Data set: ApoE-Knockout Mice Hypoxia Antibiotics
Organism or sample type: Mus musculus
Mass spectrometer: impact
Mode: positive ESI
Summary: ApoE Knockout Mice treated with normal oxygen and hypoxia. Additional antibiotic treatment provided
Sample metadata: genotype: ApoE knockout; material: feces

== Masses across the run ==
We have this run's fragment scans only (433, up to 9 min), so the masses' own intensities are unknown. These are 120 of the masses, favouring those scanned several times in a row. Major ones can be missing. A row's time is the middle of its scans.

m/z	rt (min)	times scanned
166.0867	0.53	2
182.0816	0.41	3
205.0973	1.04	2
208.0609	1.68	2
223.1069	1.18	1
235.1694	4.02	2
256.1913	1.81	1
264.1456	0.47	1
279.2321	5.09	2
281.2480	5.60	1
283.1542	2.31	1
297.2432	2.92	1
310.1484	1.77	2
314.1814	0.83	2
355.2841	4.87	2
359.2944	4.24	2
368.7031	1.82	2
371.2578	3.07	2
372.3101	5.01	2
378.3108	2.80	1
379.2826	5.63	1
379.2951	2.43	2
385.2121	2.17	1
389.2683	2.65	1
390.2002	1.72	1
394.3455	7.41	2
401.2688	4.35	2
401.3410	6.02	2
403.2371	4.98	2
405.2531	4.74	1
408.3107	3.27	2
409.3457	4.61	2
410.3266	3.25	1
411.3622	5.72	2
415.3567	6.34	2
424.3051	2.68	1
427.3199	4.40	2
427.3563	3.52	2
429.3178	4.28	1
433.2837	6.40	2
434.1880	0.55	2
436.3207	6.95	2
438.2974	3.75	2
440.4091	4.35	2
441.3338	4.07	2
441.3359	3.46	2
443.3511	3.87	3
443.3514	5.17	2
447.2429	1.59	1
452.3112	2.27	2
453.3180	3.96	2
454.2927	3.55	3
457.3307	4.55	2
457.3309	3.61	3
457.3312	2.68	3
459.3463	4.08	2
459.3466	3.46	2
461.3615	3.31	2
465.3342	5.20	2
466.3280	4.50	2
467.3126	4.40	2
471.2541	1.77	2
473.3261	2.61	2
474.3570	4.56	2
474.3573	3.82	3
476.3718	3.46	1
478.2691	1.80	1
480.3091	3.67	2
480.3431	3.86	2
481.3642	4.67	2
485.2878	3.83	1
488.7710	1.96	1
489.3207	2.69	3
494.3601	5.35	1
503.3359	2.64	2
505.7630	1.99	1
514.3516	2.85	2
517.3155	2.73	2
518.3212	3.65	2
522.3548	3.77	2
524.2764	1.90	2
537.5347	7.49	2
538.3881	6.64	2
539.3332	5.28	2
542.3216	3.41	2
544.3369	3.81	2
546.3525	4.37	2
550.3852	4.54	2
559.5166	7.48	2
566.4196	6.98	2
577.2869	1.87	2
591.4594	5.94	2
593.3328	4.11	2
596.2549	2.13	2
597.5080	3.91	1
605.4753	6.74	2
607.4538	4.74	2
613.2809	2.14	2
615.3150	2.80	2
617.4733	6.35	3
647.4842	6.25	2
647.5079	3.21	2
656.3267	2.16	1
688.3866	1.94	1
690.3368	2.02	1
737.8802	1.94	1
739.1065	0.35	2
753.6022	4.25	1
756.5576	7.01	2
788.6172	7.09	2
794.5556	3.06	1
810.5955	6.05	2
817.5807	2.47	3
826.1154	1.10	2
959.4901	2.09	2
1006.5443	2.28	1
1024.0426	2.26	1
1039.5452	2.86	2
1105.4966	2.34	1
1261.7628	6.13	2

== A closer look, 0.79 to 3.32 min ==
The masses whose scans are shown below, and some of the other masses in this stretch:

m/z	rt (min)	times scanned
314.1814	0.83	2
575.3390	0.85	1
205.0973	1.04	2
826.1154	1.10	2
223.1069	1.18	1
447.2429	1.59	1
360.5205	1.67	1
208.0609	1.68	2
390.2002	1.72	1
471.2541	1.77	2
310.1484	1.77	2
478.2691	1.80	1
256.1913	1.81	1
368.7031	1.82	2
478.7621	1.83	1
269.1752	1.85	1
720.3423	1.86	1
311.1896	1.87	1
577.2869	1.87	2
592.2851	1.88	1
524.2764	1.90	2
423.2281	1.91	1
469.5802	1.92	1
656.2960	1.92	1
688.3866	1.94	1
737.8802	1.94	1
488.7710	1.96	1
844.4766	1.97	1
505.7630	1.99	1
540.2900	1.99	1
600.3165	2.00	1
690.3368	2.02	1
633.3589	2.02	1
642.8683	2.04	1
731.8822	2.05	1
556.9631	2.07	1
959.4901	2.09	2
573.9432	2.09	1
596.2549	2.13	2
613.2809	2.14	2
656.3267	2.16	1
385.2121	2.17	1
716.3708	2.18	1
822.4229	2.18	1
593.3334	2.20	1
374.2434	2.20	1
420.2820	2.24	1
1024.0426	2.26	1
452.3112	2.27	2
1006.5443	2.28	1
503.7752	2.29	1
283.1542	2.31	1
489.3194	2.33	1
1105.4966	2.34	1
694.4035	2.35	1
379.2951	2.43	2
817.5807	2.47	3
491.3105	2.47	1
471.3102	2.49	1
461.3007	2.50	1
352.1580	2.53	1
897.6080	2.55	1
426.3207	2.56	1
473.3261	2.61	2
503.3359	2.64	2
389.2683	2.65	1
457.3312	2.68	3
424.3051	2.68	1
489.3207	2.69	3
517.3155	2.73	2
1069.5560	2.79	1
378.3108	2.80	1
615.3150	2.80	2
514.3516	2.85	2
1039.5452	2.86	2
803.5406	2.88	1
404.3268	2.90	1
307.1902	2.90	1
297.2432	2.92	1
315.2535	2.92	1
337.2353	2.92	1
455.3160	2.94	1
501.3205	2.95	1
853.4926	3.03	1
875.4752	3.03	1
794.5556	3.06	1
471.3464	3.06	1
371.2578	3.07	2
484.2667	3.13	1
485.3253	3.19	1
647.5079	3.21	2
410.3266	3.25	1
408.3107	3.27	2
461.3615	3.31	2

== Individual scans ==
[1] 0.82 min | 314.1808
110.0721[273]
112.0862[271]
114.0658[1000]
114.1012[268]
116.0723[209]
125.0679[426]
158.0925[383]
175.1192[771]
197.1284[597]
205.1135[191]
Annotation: No annotation.

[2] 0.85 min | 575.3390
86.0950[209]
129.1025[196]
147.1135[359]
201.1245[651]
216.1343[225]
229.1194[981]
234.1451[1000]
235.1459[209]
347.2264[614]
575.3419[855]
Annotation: Ion formula probably C25H47N6O9+.
Peak assignments:
  129.1025 = C6H13N2O+
  147.1135 = C6H15N2O2+
  201.1245 = C9H17N2O3+
  216.1343 = C9H18N3O3+
  234.1451 = C9H20N3O4+
  347.2264 = C15H31N4O5+
  575.3419 = C25H47N6O9+ precursor

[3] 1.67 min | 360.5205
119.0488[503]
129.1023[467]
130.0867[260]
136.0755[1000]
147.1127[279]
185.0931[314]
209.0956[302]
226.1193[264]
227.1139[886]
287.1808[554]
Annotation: Fragments with one fitting formula: 130.0867 C6H12NO2+.

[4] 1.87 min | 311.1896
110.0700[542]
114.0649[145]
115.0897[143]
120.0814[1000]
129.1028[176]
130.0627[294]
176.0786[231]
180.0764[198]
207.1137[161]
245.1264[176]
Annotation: Fragments with one fitting formula: 129.1028 C6H13N2O+, 120.0814 C8H10N+. Often a marker: 120.0814 (phenylalanine immonium); isomers are possible.

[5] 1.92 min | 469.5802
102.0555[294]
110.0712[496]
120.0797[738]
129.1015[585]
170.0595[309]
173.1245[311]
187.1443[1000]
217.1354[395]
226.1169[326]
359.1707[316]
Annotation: Fragments with one fitting formula: 102.0555 C4H8NO2+.

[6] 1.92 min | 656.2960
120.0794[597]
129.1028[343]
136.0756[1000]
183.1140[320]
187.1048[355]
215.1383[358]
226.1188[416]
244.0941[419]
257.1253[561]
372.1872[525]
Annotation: Fragments with one fitting formula: 129.1028 C6H13N2O+.

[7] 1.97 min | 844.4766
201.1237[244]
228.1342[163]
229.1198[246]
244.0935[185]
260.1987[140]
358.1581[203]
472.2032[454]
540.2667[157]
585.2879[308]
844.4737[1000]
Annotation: Unassigned.

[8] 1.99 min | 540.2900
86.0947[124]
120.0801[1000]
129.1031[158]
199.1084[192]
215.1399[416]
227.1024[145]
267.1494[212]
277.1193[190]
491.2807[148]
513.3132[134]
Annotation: Fragments with one fitting formula: 129.1031 C6H13N2O+.

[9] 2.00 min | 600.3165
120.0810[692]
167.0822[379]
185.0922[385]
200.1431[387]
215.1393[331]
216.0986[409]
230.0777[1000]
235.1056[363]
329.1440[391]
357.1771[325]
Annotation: Fragments with one fitting formula: 120.0810 C8H10N+. Often a marker: 120.0810 (phenylalanine immonium); isomers are possible.

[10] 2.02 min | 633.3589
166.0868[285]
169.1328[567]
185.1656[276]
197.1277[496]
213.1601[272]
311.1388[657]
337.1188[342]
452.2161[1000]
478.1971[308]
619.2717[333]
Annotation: No annotation.

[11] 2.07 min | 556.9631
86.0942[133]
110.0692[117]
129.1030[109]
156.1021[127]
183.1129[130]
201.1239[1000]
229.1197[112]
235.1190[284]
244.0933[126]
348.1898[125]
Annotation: Fragments with one fitting formula: 129.1030 C6H13N2O+.

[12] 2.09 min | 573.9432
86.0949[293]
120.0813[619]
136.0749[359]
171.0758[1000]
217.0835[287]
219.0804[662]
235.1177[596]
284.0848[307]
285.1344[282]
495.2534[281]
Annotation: Fragments with one fitting formula: 120.0813 C8H10N+. Often a marker: 120.0813 (phenylalanine immonium); isomers are possible.

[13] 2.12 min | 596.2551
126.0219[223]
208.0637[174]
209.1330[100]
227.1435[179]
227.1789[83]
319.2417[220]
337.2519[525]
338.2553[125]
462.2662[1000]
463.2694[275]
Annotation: [M+H]+ of C26H45NO10S2; a weak lead is 3-Sulfocholyltaurine, CC(CCC(=O)NCCS(=O)(=O)O)C1CCC2C3C(O)CC4CC(OS(=O)(=O)O)CCC4(C)C3CC(O)C12C or something close to it. Class: Steroids and steroid derivatives.
Chance of each structure for C26H45NO10S2 [M+H]+:
  3-Sulfocholyltaurine, CC(CCC(=O)NCCS(=O)(=O)O)C1CCC2C3C(O)CC4CC(OS(=O)(=O)O)CCC4(C)C3CC(O)C12C (0.40)
  CC(CCC(=O)NCCS(=O)(=O)O)C1CCC2C3C(OS(=O)(=O)O)CC4CC(O)CCC4(C)C3CC(O)C12C (0.13)
  CC(CCC(=O)NCCS(=O)(=O)O)C1CCC2C3C(OS(=O)(=O)O)C(O)C4CC(O)CCC4(C)C3CCC12C (0.06)
  not listed (0.41)
Peak assignments:
  126.0219 = C2H8NO3S+
  208.0637 = C7H14NO4S+
  209.1330 = C16H17+
  227.1435 = C16H19O+
  227.1789 = C17H23+
  319.2417 = C24H31+
  337.2519 = C24H33O+
  462.2662 = C22H40NO9+ loss of C4H6OS2

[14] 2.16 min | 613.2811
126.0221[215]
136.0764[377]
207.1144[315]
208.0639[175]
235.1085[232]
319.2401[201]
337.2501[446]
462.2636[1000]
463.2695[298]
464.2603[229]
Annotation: Comes out with scan 13, and together they fit one molecule, C26H45NO10S2, as [M+H]+ there and [M+NH4]+ here. [M+NH4]+ of C26H45NO10S2; a weak lead is 3-Sulfocholyltaurine, CC(CCC(=O)NCCS(=O)(=O)O)C1CCC2C3C(O)CC4CC(OS(=O)(=O)O)CCC4(C)C3CC(O)C12C or something close to it. Class: Steroids and steroid derivatives. A better scan would help confirm this.
Chance of each structure for C26H45NO10S2 [M+NH4]+:
  3-Sulfocholyltaurine, CC(CCC(=O)NCCS(=O)(=O)O)C1CCC2C3C(O)CC4CC(OS(=O)(=O)O)CCC4(C)C3CC(O)C12C (0.25)
  CC(CCC(=O)NCCS(=O)(=O)O)C1CCC2C3C(OS(=O)(=O)O)CC4CC(O)CCC4(C)C3CC(O)C12C (0.12)
  CC(CCC(=O)NCCS(=O)(=O)O)C1CCC2C3C(O)CC4CC(O)CCC4(C)C3CC(OS(=O)(=O)O)C12C (in silico) (0.03)
  not listed (0.60)
Peak assignments:
  126.0221 = C2H8NO3S+
  136.0764 = C8H10NO+
  208.0639 = C7H14NO4S+
  235.1085 = C12H15N2O3+

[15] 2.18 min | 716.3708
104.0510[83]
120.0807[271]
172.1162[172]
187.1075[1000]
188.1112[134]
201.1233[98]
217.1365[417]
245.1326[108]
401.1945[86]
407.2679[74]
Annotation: Fragments with one fitting formula: 120.0807 C8H10N+. Often a marker: 120.0807 (phenylalanine immonium); isomers are possible.

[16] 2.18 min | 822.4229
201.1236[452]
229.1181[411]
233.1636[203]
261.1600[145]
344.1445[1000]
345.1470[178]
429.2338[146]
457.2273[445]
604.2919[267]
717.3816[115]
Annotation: Ion C38H60N7O13+, likely [M+H]+ of C38H59N7O13; structure open.
Peak assignments:
  201.1236 = C9H17N2O3+
  261.1600 = C15H21N2O2+
  717.3816 = C35H53N6O10+ loss of C3H7NO3

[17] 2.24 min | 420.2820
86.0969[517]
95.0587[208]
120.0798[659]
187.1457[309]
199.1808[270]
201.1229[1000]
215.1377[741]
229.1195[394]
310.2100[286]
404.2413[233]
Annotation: Fragments with one fitting formula: 86.0969 C5H12N+. Often a marker: 86.0969 (leucine or isoleucine immonium); isomers are possible.

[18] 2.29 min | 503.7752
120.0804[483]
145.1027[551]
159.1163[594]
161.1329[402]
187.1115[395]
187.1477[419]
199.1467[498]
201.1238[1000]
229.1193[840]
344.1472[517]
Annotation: Fragments with one fitting formula: 161.1329 C12H17+, 159.1163 C12H15+, 120.0804 C8H10N+. Often a marker: 120.0804 (phenylalanine immonium); isomers are possible.

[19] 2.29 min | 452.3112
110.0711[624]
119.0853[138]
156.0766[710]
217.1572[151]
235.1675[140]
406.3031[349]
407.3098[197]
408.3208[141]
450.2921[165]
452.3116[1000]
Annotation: Ion formula probably C24H42N3O5+.
Chance of each structure for C24H41N3O5 [M+H]+:
  O=C(O)CCCCCCCCCCCCCCCCC(=O)NC(Cc1cnc[nH]1)C(=O)O (in silico) (0.11)
  not listed (0.89)
Peak assignments:
  110.0711 = C5H8N3+
  119.0853 = C9H11+
  156.0766 = C6H10N3O2+
  408.3208 = C23H42N3O3+ loss of CO2
  452.3116 = C24H42N3O5+ precursor

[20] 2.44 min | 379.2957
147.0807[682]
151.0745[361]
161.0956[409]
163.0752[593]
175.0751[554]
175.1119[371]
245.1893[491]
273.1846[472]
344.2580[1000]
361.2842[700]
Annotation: Neutral losses: H2O to 361.2842, H2O + NH3 to 344.2580. Candidate ion formulas, none certain: C22H39N2O3+ 0.88. If right, neutral C22H38N2O3, [M+H]+. Under C22H39N2O3+: fragments: 361.2842 C22H37N2O2+, 344.2580 C22H34NO2+, 245.1893 C17H25O+, 175.1119 C12H15O+, 175.0751 C11H11O2+, 163.0752 C10H11O2+, 161.0956 C11H13O+, 151.0745 C9H11O2+, 147.0807 C10H11O+.

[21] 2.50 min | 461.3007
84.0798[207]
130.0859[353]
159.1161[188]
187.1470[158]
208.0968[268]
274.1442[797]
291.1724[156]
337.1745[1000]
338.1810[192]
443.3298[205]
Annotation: Fragments with one fitting formula: 84.0798 C5H10N+. Often a marker: 84.0798 (lysine or pipecolate immonium); isomers are possible. Candidate ion formulas, none certain: C26H41N2O5+ 0.19.

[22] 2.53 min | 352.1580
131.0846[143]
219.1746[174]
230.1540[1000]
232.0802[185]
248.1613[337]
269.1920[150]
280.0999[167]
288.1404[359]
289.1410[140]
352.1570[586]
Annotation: Ion formula probably C18H26NO4S+.
Chance of each structure for C18H25NO4S [M+H]+:
  Estradiol sulfamate, CC12CCC3c4ccc(OS(N)(=O)=O)cc4CCC3C1CCC2O (0.27)
  not listed (0.73)
Peak assignments:
  131.0846 = C10H11+
  219.1746 = C15H23O+ loss of C3H3NO3S
  230.1540 = C15H20NO+ loss of C3H6O3S
  232.0802 = C13H14NOS+ loss of C5H12O3
  280.0999 = C14H18NO3S+ loss of C4H8O
  288.1404 = C17H22NOS+ loss of CH2O2 + H2O
  352.1570 = C18H26NO4S+ precursor

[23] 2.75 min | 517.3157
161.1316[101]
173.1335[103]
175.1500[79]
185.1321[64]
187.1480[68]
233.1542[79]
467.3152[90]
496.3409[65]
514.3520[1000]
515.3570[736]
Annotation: Ion formula probably C30H45O7+. A better scan would help confirm this. Much of the strong signal is not assigned to this ion.

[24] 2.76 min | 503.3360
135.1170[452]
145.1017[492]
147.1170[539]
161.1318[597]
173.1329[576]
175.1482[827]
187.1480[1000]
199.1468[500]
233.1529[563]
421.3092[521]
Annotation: Likely ilexgeninA, CC1CCC2(C(=O)O)CCC3(C)C(=CCC4C5(C)CCC(O)C(C)(C(=O)O)C5CCC43C)C2C1(C)O or a close isomer (C30H46O6, [M+H]+). Class: Prenol lipids.
Chance of each structure for C30H46O6 [M+H]+:
  ilexgeninA, CC1CCC2(C(=O)O)CCC3(C)C(=CCC4C5(C)CCC(O)C(C)(C(=O)O)C5CCC43C)C2C1(C)O (0.11)
  16-Hydroxygypsogenic acid, CC1(C)CCC2(C(=O)O)C(O)CC3(C)C(=CCC4C5(C)CCC(O)C(C)(C(=O)O)C5CCC43C)C2C1 (0.05)
  not listed (0.84)
Peak assignments:
  135.1170 = C10H15+
  145.1017 = C11H13+
  147.1170 = C11H15+
  161.1318 = C12H17+
  173.1329 = C13H17+
  175.1482 = C13H19+
  187.1480 = C14H19+
  199.1468 = C15H19+
  233.1529 = C15H21O2+
  421.3092 = C29H41O2+

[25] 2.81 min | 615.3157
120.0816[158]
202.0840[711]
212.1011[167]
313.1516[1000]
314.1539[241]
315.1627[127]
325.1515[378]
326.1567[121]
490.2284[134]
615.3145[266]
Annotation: Tentatively Urobilinogen, CCC1=C(C)C(Cc2[nH]c(Cc3[nH]c(CC4NC(=O)C(C)=C4CC)c(C)c3CCC(=O)O)c(CCC(=O)O)c2C)NC1=O (C33H44N4O6, [M+Na]+). Class: Tetrapyrroles and derivatives.
Chance of each structure for C33H44N4O6 [M+Na]+:
  Urobilinogen, CCC1=C(C)C(Cc2[nH]c(Cc3[nH]c(CC4NC(=O)C(C)=C4CC)c(C)c3CCC(=O)O)c(CCC(=O)O)c2C)NC1=O (0.53)
  CCC1=C(C)C(Cc2[nH]c(Cc3[nH]c(CC4NC(=O)C(CC)=C4C)c(C)c3CCC(=O)O)c(CCC(=O)O)c2C)NC1=O (0.16)
  not listed (0.31)
Peak assignments:
  120.0816 = C8H10N+
  202.0840 = C10H13NNaO2+
  212.1011 = C7H15N3NaO3+
  490.2284 = C26H33N3NaO5+ loss of C7H11NO
  615.3145 = C33H44N4NaO6+ precursor

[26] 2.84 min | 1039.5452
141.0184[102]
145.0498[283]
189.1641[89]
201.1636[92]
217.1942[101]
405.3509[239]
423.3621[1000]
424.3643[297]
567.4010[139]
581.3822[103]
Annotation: Likely 3-Rha(1-2)Ara(1-2)GluA-22-DDMP Soyasaponenol B (NMR), CC1=C(O)C(=O)CC(OC2CC(C)(C)CC3C4=CCC5C6(C)CCC(OC7OC(C(=O)O)C(O)C(O)C7OC7OCC(O)C(O)C7OC7OC(C)C(O)C(O)C7O)C(C)(CO)C6CCC5(C)C4(C)CCC23C)O1 or a close isomer (C53H82O20, [M+H]+). Class: Organooxygen compounds.
Peak assignments:
  141.0184 = C6H5O4+
  145.0498 = C6H9O4+
  189.1641 = C14H21+
  201.1636 = C15H21+
  217.1942 = C16H25+
  405.3509 = C30H45+
  423.3621 = C30H47O+
  581.3822 = C36H53O6+

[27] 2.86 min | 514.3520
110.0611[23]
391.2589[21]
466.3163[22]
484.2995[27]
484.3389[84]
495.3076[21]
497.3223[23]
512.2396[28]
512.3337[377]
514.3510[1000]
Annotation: Fragments with one fitting formula: 110.0611 C6H8NO+.

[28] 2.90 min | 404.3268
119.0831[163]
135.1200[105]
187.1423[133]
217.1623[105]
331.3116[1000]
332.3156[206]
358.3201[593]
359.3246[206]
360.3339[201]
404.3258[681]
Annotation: Ion C24H42N3O2+, likely [M+H]+ of C24H41N3O2; structure open. Class: Carboxylic acids and derivatives. A better scan would help confirm this.
Chance of each structure for C24H41N3O2 [M+H]+:
  CCCCCCCCC=CCCCCCCCC1NC(C(=O)O)Cc2[nH]cnc21 (in silico) (0.18)
  not listed (0.82)
Peak assignments:
  331.3116 = C22H39N2+ loss of C2H3NO2
  358.3201 = C23H40N3+ loss of CH2O2
  404.3258 = C24H42N3O2+ precursor

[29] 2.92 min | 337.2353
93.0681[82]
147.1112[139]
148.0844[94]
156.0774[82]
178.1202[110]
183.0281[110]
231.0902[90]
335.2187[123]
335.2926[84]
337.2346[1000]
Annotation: Ion formula C18H34NaO4+; adduct and structure open. Another ion of the same compound would help confirm this.

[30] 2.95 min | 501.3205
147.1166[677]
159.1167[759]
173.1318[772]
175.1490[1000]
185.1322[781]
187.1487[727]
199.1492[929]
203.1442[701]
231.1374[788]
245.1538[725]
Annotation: Ion formula C30H45O6+; adduct and structure open. Class: Prenol lipids.
Peak assignments:
  147.1166 = C11H15+
  159.1167 = C12H15+
  173.1318 = C13H17+
  175.1490 = C13H19+
  185.1322 = C14H17+
  187.1487 = C14H19+
  199.1492 = C15H19+
  203.1442 = C14H19O+
  231.1374 = C15H19O2+
  245.1538 = C16H21O2+

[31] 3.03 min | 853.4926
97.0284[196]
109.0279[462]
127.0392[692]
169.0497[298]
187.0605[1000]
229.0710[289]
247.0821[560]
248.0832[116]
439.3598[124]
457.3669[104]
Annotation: Ion C45H73O15+, likely [M+H]+ of C45H72O15; structure open.
Peak assignments:
  97.0284 = C5H5O2+
  109.0279 = C6H5O2+
  127.0392 = C6H7O3+
  169.0497 = C8H9O4+
  187.0605 = C8H11O5+
  229.0710 = C10H13O6+
  247.0821 = C10H15O7+
  439.3598 = C30H47O2+
  457.3669 = C30H49O3+

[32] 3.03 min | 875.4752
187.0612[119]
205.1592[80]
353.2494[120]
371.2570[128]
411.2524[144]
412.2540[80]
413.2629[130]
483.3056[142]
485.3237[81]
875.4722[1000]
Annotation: Appears at about the same time as scan 31, and the two masses fit one molecule, C45H72O15, as [M+H]+ there and [M+Na]+ here. That would make the ion C45H72NaO15+.
Peak assignments:
  187.0612 = C8H11O5+
  205.1592 = C14H21O+
  353.2494 = C24H33O2+
  483.3056 = C28H44NaO5+
  875.4722 = C45H72NaO15+ precursor

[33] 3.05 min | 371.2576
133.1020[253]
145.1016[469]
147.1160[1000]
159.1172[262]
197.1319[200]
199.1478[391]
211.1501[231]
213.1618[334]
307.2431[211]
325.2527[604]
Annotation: Ion formula C24H35O3+; adduct and structure open. Class: Steroids and steroid derivatives.
Peak assignments:
  133.1020 = C10H13+
  145.1016 = C11H13+
  147.1160 = C11H15+
  159.1172 = C12H15+
  197.1319 = C15H17+ loss of C9H18O3
  199.1478 = C15H19+ loss of C9H16O3
  307.2431 = C23H31+ loss of CH2O2 + H2O
  325.2527 = C23H33O+ loss of CH2O2

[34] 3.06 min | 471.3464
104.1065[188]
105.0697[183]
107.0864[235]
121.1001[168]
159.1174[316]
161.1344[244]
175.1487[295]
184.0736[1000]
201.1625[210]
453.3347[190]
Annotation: Neutral losses: H2O to 453.3347. Fragments with one fitting formula: 159.1174 C12H15+, 107.0864 C8H11+, 105.0697 C8H9+, 104.1065 C5H14NO+. Often a marker: 104.1065 (choline); isomers are possible.

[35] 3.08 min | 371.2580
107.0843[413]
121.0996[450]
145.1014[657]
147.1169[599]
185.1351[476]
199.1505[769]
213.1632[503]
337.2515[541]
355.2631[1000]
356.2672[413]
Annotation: Ion formula C24H35O3+; adduct and structure open. Class: Steroids and steroid derivatives.
Peak assignments:
  107.0843 = C8H11+
  145.1014 = C11H13+
  147.1169 = C11H15+
  213.1632 = C16H21+ loss of C8H14O3

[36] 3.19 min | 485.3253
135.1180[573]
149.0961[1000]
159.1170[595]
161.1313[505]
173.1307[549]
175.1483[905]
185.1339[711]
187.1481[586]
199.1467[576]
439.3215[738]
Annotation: Ion formula C30H45O5+; adduct and structure open. Class: Prenol lipids.
Peak assignments:
  135.1180 = C10H15+
  149.0961 = C10H13O+
  159.1170 = C12H15+
  161.1313 = C12H17+
  175.1483 = C13H19+
  187.1481 = C14H19+
  199.1467 = C15H19+
  439.3215 = C29H43O3+ loss of CH2O2

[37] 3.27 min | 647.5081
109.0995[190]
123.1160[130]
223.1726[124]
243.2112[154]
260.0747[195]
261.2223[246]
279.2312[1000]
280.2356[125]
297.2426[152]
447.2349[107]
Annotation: Ion formula probably C36H71O9+.
Chance of each structure for C36H70O9 [M+H]+:
  O=C(O)CCCCCCCC(O)C(O)CCCCCCCCOC(=O)CCCCCCCC(O)C(O)CCCCCCCCO (0.22)
  not listed (0.78)
Peak assignments:
  123.1160 = C9H15+
  243.2112 = C18H27+
  261.2223 = C18H29O+
  279.2312 = C18H31O2+
  297.2426 = C18H33O3+

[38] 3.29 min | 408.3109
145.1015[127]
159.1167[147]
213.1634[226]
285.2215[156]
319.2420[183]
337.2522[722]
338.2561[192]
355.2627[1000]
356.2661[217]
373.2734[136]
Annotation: [M+NH4]+ of C24H38O4; a weak lead is 7alpha-hydroxy-3-oxo-5beta-cholan-24-oate, CC(CCC(=O)O)C1CCC2C3C(O)CC4CC(=O)CCC4(C)C3CCC12C or something close to it. Class: Steroids and steroid derivatives.
Chance of each structure for C24H38O4 [M+NH4]+:
  7alpha-hydroxy-3-oxo-5beta-cholan-24-oate, CC(CCC(=O)O)C1CCC2C3C(O)CC4CC(=O)CCC4(C)C3CCC12C (0.40)
  12alpha-hydroxy-3-oxo-5beta-cholan-24-oate, CC(CCC(=O)O)C1CCC2C3CCC4CC(=O)CCC4(C)C3CC(O)C12C (0.24)
  3beta-Hydroxy-11-oxo-5beta-cholan-24-oic Acid, CC(CCC(=O)O)C1CCC2C3CCC4CC(O)CCC4(C)C3C(=O)CC12C (0.06)
  CC(CCC(=O)O)C1CCC2C3CC(=O)C4CC(O)CCC4(C)C3CCC12C (0.05)
  not listed (0.25)
Peak assignments:
  145.1015 = C11H13+
  159.1167 = C12H15+
  213.1634 = C16H21+
  319.2420 = C24H31+
  337.2522 = C24H33O+
  355.2627 = C24H35O2+ loss of 2 H2O + NH3
  373.2734 = C24H37O3+ loss of H2O + NH3

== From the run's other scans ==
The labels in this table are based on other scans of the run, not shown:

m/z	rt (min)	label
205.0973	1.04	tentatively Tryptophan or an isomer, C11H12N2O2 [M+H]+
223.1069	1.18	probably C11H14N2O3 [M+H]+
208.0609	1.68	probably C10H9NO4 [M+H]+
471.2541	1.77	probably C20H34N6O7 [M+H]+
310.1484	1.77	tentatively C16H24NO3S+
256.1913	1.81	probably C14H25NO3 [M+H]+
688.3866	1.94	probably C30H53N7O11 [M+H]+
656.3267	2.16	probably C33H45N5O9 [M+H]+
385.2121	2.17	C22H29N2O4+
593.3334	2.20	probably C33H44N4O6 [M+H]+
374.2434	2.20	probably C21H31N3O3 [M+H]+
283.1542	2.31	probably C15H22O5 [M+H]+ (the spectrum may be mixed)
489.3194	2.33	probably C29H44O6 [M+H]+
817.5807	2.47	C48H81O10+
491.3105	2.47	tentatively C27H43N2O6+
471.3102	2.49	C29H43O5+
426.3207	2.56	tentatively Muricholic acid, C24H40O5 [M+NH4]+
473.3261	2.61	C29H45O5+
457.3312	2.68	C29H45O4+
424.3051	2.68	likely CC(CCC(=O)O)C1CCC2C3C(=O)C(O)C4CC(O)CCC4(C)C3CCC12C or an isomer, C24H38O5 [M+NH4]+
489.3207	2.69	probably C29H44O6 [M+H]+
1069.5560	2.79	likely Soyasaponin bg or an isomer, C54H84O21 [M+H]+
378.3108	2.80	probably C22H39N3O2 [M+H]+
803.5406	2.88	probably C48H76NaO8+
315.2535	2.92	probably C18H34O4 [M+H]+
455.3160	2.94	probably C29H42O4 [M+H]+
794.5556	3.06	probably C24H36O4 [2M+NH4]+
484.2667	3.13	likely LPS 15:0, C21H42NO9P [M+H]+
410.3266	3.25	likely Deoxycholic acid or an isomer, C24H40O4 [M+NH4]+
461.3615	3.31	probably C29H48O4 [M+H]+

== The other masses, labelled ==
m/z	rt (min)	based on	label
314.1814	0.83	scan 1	unknown
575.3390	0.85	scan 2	tentatively C25H47N6O9+
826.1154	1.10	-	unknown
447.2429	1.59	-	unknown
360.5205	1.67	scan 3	unknown
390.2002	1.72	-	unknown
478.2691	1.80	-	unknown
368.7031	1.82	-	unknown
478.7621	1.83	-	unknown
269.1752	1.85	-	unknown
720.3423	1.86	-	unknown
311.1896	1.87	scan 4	unknown
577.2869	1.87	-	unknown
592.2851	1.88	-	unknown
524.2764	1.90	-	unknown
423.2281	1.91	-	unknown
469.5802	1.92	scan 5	unknown
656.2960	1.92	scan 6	unknown
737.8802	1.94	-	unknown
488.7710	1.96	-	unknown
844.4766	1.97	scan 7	unknown
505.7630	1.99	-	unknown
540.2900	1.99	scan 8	unknown
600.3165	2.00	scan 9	unknown
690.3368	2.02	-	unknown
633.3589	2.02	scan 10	unknown
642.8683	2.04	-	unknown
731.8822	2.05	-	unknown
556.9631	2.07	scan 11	unknown
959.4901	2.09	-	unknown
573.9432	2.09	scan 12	unknown
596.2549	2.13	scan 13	tentatively 3-Sulfocholyltaurine or an isomer, C26H45NO10S2 [M+H]+
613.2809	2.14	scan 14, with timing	probably [M+NH4]+ of the molecule that gives 596.2549 (tentatively 3-Sulfocholyltaurine or an isomer)
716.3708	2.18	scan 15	unknown
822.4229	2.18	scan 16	probably C38H59N7O13 [M+H]+
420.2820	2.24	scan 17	unknown
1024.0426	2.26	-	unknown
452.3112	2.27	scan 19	tentatively C24H42N3O5+
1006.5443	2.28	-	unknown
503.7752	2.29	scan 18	unknown
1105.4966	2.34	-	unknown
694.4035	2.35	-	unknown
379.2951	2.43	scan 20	unknown
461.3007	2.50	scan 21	unknown
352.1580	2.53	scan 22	tentatively C18H26NO4S+
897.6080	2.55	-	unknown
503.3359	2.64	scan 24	likely ilexgeninA or an isomer, C30H46O6 [M+H]+
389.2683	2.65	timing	probably [M+H-H2O]+ of the molecule that gives 424.3051 (C24H38O5)
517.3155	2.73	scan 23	tentatively C30H45O7+ (the spectrum may be mixed)
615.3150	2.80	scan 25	tentatively Urobilinogen, C33H44N4O6 [M+Na]+
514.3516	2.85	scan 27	unknown
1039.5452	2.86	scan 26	likely 3-Rha(1-2)Ara(1-2)GluA-22-DDMP Soyasaponenol B (NMR) or an isomer, C53H82O20 [M+H]+
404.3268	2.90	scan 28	probably C24H41N3O2 [M+H]+
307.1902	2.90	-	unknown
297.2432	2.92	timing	probably [M+H-H2O]+ of the molecule that gives 315.2535 (C18H34O4)
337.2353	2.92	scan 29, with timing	probably [M+Na]+ of the molecule that gives 315.2535 (C18H34O4)
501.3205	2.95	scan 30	C30H45O6+
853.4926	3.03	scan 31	probably C45H72O15 [M+H]+
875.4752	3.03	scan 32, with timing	probably [M+Na]+ of the molecule that gives 853.4926 (C45H72O15)
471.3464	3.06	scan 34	unknown
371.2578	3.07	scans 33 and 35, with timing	probably [M+H-H2O]+ of the molecule that gives 794.5556 (C24H36O4)
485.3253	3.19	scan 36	C30H45O5+
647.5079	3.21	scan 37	tentatively C36H71O9+
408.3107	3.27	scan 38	tentatively 7alpha-hydroxy-3-oxo-5beta-cholan-24-oate or an isomer, C24H38O4 [M+NH4]+

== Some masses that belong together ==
- At 2.13 min, 2 masses probably come from one molecule, tentatively 3-Sulfocholyltaurine or an isomer (C26H45NO10S2): 596.2549 [M+H]+ and 613.2809 [M+NH4]+.
- At 2.68 min, 2 masses probably come from one molecule, likely CC(CCC(=O)O)C1CCC2C3C(=O)C(O)C4CC(O)CCC4(C)C3CCC12C or an isomer (C24H38O5): 424.3051 [M+NH4]+ and 389.2683 [M+H-H2O]+.
- At 2.92 min, 3 masses probably come from one molecule, C18H34O4: 315.2535 [M+H]+, 337.2353 [M+Na]+ and 297.2432 [M+H-H2O]+.
- At 3.03 min, 2 masses probably come from one molecule, C45H72O15: 853.4926 [M+H]+ and 875.4752 [M+Na]+.
- At 3.06 min, 2 masses probably come from one molecule, C24H36O4: 794.5556 [2M+NH4]+ and 371.2578 [M+H-H2O]+.